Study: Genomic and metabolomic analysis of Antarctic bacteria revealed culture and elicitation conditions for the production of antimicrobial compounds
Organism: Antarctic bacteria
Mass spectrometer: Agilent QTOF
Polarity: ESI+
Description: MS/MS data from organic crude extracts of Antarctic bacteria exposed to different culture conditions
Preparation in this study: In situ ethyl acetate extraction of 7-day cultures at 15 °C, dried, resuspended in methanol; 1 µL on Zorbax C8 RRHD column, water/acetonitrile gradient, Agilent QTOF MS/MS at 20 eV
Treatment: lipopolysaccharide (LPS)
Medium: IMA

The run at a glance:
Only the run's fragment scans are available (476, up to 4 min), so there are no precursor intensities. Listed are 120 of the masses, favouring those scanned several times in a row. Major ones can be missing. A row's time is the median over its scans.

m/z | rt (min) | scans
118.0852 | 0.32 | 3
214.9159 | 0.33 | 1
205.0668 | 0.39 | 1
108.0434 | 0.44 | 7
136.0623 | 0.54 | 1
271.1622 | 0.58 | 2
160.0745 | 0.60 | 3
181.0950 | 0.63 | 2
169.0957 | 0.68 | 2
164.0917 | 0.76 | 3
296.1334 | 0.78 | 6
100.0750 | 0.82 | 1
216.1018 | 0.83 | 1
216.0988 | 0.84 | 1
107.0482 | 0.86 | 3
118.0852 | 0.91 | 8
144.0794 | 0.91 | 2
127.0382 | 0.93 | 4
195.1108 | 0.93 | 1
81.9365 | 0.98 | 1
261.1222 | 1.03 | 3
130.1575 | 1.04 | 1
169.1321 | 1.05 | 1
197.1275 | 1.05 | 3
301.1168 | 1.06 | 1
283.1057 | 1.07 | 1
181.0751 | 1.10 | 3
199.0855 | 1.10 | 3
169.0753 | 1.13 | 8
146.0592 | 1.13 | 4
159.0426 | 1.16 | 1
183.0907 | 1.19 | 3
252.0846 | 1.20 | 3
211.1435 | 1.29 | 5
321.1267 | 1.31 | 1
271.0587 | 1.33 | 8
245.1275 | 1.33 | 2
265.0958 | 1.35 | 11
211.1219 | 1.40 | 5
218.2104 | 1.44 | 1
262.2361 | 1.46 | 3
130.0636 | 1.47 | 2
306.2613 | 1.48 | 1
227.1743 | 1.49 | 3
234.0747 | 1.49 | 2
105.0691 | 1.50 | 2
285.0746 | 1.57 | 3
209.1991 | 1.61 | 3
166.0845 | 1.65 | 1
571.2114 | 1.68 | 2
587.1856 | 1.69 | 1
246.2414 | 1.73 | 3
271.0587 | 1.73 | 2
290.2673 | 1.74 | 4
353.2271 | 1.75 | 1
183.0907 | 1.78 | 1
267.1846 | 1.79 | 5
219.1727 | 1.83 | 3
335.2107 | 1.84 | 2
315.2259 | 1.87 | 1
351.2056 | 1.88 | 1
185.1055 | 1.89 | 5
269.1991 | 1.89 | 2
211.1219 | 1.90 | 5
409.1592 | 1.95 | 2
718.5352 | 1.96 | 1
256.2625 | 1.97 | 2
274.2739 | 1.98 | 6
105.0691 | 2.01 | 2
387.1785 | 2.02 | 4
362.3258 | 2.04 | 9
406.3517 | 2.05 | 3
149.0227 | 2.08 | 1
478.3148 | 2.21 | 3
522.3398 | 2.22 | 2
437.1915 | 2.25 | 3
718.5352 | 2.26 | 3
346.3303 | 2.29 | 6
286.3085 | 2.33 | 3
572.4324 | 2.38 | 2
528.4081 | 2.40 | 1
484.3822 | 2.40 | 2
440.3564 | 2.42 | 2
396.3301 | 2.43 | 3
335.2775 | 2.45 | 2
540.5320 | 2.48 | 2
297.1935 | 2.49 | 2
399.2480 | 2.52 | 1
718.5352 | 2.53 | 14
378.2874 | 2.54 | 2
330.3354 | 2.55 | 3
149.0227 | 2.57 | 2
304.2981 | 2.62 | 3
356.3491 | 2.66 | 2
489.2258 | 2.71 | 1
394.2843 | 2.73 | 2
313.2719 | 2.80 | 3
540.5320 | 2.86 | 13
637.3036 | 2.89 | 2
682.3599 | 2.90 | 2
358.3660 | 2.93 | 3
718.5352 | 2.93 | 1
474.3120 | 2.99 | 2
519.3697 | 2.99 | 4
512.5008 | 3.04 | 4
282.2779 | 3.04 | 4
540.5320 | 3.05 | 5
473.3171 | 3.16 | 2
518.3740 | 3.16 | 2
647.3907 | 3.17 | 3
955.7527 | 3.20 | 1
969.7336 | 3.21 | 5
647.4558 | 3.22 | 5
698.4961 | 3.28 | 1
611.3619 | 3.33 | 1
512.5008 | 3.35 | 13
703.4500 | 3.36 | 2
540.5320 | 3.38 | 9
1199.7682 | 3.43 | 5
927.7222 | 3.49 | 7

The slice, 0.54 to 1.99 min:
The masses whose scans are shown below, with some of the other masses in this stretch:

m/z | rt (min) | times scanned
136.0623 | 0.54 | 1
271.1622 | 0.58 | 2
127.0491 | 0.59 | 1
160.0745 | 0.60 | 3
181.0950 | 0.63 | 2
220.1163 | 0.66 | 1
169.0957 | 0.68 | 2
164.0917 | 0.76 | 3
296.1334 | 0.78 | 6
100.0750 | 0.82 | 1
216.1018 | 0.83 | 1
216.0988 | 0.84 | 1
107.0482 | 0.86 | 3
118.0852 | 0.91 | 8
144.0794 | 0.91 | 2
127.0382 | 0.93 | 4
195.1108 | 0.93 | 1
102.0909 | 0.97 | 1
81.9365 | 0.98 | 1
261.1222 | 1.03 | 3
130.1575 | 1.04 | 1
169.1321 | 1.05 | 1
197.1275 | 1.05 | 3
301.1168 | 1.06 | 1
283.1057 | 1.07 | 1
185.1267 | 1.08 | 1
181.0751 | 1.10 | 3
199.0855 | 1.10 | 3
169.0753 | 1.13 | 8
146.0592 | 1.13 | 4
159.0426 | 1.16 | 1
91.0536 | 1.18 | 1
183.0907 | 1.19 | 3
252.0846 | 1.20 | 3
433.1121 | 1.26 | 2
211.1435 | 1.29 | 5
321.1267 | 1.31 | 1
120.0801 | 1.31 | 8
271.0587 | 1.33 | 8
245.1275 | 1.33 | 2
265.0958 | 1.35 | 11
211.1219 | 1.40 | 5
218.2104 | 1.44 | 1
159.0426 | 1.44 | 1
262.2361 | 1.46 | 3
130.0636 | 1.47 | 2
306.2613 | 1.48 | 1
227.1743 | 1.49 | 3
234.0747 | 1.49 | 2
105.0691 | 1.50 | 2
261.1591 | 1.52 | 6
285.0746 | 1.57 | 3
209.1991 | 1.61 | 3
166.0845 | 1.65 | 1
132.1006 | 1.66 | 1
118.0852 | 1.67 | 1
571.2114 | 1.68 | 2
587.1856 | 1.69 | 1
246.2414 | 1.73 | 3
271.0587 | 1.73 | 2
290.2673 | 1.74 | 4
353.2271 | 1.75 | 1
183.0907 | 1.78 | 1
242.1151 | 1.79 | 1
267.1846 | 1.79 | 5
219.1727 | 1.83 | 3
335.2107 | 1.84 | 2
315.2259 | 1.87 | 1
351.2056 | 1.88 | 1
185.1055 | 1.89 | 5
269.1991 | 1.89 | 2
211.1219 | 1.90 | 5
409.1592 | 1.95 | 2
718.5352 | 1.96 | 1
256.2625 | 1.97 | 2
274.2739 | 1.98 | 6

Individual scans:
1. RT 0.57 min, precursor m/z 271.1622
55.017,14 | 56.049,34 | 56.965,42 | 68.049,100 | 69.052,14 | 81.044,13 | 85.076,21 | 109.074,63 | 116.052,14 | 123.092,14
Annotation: Small ions: 85.076 C4H9N2+, 56.049 C3H6N+, 55.017 C3H3O+. No confident formula. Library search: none.

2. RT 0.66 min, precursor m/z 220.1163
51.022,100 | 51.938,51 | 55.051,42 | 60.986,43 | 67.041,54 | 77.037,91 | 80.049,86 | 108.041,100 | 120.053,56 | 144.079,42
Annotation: Small ions: 80.049 C5H6N+. Candidate ion formulas, none certain: C9H18NO5+ 0.33. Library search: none.

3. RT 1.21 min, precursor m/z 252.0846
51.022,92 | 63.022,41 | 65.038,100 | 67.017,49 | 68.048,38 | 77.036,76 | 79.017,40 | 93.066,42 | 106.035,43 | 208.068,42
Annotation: Best ion formula, uncertain: C12H14NO5+. Estimated probability 0.57.
Annotated peaks: 51.022 C4H3+ | 63.022 C5H3+ | 65.038 C5H5+ | 67.017 C4H3O+ | 68.048 C4H6N+ | 79.017 C5H3O+

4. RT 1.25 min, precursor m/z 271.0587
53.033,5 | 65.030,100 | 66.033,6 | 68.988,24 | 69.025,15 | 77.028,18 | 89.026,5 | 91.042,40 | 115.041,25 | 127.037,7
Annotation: The ion is C15H11O5+. This scan alone may not settle the call. Much of the strong signal is not assigned to this ion.

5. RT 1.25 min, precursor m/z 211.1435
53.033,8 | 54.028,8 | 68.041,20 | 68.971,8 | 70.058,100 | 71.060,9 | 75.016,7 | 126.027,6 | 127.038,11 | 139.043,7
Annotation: The ion is C11H19N2O2+. This scan alone may not settle the call. Much of the strong signal is not assigned to this ion.

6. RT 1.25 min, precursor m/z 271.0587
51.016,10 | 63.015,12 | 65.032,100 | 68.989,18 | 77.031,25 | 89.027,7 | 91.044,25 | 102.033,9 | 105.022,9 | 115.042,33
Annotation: Best ion formula, uncertain: C15H11O5+. This scan alone may not settle the call. Much of the strong signal is not assigned to this ion.

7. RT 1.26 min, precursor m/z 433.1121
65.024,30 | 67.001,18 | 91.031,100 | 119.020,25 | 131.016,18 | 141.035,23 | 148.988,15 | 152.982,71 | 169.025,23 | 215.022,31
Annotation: The ion is C21H21O10+. This scan alone may not settle the call. Much of the strong signal is not assigned to this ion.

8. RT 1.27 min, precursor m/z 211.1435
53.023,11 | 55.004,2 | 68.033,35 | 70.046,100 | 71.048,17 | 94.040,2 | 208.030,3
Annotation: Best ion formula, uncertain: C11H19N2O2+. Much of the strong signal is not assigned to this ion.

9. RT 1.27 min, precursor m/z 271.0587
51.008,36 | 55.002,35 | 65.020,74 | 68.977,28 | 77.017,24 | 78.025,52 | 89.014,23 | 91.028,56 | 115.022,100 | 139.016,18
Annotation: Best ion formula, uncertain: C15H11O5+. This scan alone may not settle the call. Much of the strong signal is not assigned to this ion.

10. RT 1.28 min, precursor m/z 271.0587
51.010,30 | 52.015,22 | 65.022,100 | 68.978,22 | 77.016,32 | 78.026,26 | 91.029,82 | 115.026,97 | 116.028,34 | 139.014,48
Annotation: Best ion formula, uncertain: C15H11O5+. This scan alone may not settle the call. Much of the strong signal is not assigned to this ion.

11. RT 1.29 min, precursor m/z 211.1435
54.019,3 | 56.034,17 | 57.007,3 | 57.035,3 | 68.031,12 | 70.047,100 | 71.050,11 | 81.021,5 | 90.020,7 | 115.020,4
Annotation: Best ion formula, uncertain: C11H19N2O2+. Much of the strong signal is not assigned to this ion.

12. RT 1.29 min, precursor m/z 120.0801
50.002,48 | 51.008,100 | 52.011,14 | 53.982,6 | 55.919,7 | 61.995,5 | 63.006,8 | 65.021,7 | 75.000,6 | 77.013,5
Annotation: The ion is C8H10N+. This scan alone may not settle the call. Much of the strong signal is not assigned to this ion.

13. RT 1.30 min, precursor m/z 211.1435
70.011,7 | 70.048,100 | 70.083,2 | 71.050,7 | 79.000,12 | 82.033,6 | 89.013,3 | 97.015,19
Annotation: Best ion formula, uncertain: C11H19N2O2+. This scan alone may not settle the call. Much of the strong signal is not assigned to this ion.

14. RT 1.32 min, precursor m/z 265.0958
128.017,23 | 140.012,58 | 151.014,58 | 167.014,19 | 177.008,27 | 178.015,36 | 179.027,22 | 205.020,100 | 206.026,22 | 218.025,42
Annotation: Best ion formula, uncertain: C16H13N2O2+. This scan alone may not settle the call. Much of the strong signal is not assigned to this ion.

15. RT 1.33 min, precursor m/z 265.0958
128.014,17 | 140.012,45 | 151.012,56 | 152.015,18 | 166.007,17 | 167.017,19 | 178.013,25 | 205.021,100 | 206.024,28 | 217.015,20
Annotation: Best ion formula, uncertain: C16H13N2O2+. This scan alone may not settle the call. Much of the strong signal is not assigned to this ion.

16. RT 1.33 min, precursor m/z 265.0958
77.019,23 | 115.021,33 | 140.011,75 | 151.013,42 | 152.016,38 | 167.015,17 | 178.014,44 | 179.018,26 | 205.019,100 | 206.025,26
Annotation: Best ion formula, uncertain: C16H13N2O2+. This scan alone may not settle the call. Much of the strong signal is not assigned to this ion.

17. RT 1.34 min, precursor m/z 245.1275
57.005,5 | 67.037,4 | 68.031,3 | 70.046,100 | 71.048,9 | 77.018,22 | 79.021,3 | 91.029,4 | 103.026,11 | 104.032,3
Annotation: Best ion formula, uncertain: C14H17N2O2+. This scan alone may not settle the call. Much of the strong signal is not assigned to this ion.

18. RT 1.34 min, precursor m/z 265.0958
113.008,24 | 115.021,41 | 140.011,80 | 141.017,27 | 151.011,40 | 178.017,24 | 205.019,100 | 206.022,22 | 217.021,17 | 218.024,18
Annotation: Best ion formula, uncertain: C16H13N2O2+. This scan alone may not settle the call. Much of the strong signal is not assigned to this ion.

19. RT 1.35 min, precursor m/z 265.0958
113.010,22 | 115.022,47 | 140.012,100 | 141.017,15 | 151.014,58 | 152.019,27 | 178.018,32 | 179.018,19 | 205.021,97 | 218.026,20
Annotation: Best ion formula, uncertain: C16H13N2O2+. This scan alone may not settle the call. Much of the strong signal is not assigned to this ion.

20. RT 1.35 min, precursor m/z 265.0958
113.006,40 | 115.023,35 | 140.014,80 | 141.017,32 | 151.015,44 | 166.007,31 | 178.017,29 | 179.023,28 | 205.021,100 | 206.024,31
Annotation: Best ion formula, uncertain: C16H13N2O2+. This scan alone may not settle the call. Much of the strong signal is not assigned to this ion.

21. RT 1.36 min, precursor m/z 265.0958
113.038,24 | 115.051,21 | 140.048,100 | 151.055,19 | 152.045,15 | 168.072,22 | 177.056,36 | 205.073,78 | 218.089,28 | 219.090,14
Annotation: Best ion formula, uncertain: C16H13N2O2+. Estimated probability 0.68.
Structure candidates for C16H12N2O2 [M+H]+, most likely first: Perlolyrine, OCc1ccc(-c2nccc3c2[nH]c2ccccc23)o1 (0.47) | something else (0.53)
Annotated peaks: 113.038 C9H5+ | 115.051 C4H7N2O2+ | 140.048 C10H6N+ | 151.055 C12H7+

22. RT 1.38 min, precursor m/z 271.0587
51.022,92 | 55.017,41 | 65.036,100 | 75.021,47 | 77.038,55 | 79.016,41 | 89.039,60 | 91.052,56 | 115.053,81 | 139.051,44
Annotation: The ion is C15H11O5+. This scan alone may not settle the call.

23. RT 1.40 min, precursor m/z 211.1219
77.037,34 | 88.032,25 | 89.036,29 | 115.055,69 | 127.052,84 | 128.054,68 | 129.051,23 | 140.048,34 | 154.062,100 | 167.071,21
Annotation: Best ion formula, uncertain: C14H15N2+. This scan alone may not settle the call. Much of the strong signal is not assigned to this ion.

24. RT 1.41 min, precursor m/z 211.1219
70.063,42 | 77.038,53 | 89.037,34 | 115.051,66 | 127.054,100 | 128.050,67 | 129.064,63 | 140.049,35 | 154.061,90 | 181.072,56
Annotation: Best ion formula, uncertain: C14H15N2+. This scan alone may not settle the call. Much of the strong signal is not assigned to this ion.

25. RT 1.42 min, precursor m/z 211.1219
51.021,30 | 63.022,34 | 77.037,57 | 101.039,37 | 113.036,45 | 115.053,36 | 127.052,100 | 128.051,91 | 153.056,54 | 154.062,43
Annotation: Best ion formula, uncertain: C14H15N2+. This scan alone may not settle the call. Much of the strong signal is not assigned to this ion.

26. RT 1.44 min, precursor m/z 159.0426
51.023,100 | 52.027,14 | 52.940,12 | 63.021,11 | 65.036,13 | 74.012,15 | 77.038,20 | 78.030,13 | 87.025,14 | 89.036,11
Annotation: The ion is C10H7O2+. This scan alone may not settle the call. Estimated probability 0.96.
Annotated peaks: 51.023 C4H3+ | 77.038 C6H5+ loss of C4H2O2

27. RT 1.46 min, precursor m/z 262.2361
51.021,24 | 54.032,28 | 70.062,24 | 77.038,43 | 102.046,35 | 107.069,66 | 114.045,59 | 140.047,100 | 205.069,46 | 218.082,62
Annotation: The ion is C14H32NO3+. This scan alone may not settle the call.

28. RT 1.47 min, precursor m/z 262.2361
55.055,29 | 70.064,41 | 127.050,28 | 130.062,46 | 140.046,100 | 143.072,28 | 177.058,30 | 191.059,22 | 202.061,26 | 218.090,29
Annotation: The ion is C14H32NO3+. This scan alone may not settle the call. Much of the strong signal is not assigned to this ion.

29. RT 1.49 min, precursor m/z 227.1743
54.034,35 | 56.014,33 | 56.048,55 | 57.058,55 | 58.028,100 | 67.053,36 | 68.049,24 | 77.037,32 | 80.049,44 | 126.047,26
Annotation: Best ion formula, uncertain: C12H23N2O2+. This scan alone may not settle the call. Estimated probability 0.68.
Structure candidates for C12H22N2O2 [M+H]+, most likely first: 1-N,2-N-bis(prop-2-enoxy)cyclohexane-1,2-diamine, C=CCONC1CCCCC1NOCC=C (0.10) | CC(=NOCC(O)CNC(C)(C)C)C1C=C1 (in silico) (0.08) | something else (0.82)
Annotated peaks: 54.034 C3H4N+ | 56.014 C2H2NO+ | 56.048 C3H6N+ | 58.028 C2H4NO+ | 67.053 C5H7+ | 68.049 C4H6N+ | 77.037 C6H5+ | 80.049 C5H6N+

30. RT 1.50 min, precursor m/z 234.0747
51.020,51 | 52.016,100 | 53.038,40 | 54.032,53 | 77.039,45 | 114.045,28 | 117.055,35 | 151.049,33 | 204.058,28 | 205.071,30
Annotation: Best ion formula, uncertain: C12H12NO4+. This spectrum alone may not be enough to confirm it. Estimated probability 0.56.
Annotated peaks: 52.016 C3H2N+ | 53.038 C4H5+ | 77.039 C6H5+

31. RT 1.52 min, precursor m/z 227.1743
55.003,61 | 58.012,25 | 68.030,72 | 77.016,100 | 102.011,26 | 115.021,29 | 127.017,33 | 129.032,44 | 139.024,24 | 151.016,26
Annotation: Best ion formula, uncertain: C12H23N2O2+. This scan alone may not settle the call. Much of the strong signal is not assigned to this ion.

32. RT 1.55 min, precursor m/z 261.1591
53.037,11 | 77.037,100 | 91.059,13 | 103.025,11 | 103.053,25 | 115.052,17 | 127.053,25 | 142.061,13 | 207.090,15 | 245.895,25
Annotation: C15H21N2O2+; most likely C15H20N2O2 as [M+H]+. No structure assigned. This scan alone may not settle the call. Estimated probability 0.74.
Annotated peaks: 53.037 C4H5+ | 77.037 C6H5+ | 103.053 C8H7+ | 127.053 C10H7+

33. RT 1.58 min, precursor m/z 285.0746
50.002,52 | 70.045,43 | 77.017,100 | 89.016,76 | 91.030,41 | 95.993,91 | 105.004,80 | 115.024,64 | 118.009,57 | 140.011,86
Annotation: The ion is C16H13O5+. This scan alone may not settle the call. Much of the strong signal is not assigned to this ion.

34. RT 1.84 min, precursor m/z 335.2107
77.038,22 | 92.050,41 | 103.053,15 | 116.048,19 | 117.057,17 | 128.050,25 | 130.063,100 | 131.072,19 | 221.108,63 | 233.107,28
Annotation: Candidate ion formulas, none certain: C22H27N2O+ 0.70. If right, neutral C22H26N2O, [M+H]+. Assuming C22H27N2O+: assigned product ions: 233.107 C16H13N2+, 221.108 C15H13N2+, 130.063 C9H8N+, 128.050 C9H6N+, 116.048 C8H6N+, 103.053 C8H7+, 92.050 C6H6N+, 77.038 C6H5+. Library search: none.

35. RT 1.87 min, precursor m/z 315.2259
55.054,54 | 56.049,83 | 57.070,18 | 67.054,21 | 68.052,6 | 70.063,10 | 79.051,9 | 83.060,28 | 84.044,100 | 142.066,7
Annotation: Candidate ion formulas, none certain: C16H31N2O4+ 0.51. If right, neutral C16H30N2O4, [M+H]+. Assuming C16H31N2O4+: assigned ions: 142.066 C10H8N+, 84.044 C4H6NO+, 83.060 C4H7N2+, 70.063 C4H8N+, 67.054 C5H7+, 57.070 C4H9+, 56.049 C3H6N+, 55.054 C4H7+. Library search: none.

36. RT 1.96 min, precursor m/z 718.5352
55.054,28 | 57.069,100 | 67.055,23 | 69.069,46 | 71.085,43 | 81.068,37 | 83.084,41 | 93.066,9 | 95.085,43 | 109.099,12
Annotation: The ion is C39H77NO8P+. Estimated probability 0.99. Likely class: Glycerophospholipids.
Annotated peaks: 55.054 C4H7+ | 57.069 C4H9+ | 67.055 C5H7+ | 69.069 C5H9+ | 71.085 C5H11+ | 81.068 C6H9+ | 83.084 C6H11+ | 95.085 C7H11+

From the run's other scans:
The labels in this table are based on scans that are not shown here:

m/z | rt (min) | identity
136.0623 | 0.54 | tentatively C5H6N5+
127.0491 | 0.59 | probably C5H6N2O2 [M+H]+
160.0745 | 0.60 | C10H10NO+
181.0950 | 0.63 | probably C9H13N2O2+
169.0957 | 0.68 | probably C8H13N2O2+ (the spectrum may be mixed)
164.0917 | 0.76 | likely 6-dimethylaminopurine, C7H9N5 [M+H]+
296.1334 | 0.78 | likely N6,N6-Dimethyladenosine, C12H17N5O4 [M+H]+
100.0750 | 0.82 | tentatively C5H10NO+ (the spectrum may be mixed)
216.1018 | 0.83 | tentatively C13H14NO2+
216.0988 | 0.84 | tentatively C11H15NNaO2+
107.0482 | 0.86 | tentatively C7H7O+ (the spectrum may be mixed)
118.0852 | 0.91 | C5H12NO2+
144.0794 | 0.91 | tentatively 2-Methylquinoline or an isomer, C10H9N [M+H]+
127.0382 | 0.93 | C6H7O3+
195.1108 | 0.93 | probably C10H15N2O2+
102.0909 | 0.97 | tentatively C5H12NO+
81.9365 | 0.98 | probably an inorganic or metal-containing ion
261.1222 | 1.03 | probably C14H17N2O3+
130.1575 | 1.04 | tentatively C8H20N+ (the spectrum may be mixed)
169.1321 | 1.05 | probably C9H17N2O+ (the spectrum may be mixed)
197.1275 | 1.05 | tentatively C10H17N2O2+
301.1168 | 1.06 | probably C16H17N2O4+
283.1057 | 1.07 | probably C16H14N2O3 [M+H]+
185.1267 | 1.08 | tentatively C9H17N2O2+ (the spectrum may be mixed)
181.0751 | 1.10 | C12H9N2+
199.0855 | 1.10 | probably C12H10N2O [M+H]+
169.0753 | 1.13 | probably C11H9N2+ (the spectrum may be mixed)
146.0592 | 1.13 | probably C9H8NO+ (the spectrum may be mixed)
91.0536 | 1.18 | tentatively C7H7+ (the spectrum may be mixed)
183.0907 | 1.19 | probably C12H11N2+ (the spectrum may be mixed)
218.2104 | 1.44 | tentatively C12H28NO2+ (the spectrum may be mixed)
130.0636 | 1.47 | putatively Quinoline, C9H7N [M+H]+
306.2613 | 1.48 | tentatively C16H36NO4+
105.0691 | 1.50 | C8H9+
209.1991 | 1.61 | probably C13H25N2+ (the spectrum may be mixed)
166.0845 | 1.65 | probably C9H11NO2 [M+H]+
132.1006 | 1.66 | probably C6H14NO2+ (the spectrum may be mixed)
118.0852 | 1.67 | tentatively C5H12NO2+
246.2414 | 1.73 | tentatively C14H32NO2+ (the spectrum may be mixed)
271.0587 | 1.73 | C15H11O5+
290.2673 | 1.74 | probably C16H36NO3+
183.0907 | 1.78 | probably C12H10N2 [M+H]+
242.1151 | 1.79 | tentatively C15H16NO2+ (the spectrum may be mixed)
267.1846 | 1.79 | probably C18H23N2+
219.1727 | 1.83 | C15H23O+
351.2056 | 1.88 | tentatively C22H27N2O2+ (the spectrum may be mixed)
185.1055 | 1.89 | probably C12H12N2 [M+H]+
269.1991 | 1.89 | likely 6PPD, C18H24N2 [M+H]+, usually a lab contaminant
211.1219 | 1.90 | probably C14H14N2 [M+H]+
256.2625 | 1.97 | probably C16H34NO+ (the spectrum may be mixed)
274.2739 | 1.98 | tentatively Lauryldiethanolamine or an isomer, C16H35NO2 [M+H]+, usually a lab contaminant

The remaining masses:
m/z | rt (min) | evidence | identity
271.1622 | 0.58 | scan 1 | unlabelled
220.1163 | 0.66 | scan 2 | unlabelled
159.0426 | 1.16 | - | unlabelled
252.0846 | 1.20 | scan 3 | tentatively C12H14NO5+
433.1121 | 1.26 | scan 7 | probably C21H21O10+ (the spectrum may be mixed)
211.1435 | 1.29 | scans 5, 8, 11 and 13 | probably C11H19N2O2+ (the spectrum may be mixed)
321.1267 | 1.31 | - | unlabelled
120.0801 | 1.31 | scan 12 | probably C8H10N+ (the spectrum may be mixed)
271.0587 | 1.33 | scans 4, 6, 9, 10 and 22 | probably C15H11O5+ (the spectrum may be mixed)
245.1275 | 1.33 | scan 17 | tentatively C14H17N2O2+ (the spectrum may be mixed)
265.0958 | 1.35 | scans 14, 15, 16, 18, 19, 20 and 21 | tentatively C16H13N2O2+ (the spectrum may be mixed)
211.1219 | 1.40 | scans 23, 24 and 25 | tentatively C14H15N2+ (the spectrum may be mixed)
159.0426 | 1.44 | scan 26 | probably C10H7O2+
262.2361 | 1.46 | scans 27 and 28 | probably C14H32NO3+
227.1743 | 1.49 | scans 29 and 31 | tentatively C12H23N2O2+
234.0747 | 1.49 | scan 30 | tentatively C12H12NO4+
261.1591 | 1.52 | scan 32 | probably C15H20N2O2 [M+H]+
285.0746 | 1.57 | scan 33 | probably C16H13O5+ (the spectrum may be mixed)
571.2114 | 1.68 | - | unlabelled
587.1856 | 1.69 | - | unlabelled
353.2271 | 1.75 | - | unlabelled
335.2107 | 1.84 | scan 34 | unlabelled
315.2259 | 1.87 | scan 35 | unlabelled
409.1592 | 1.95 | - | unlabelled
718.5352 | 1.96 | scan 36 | C39H77NO8P+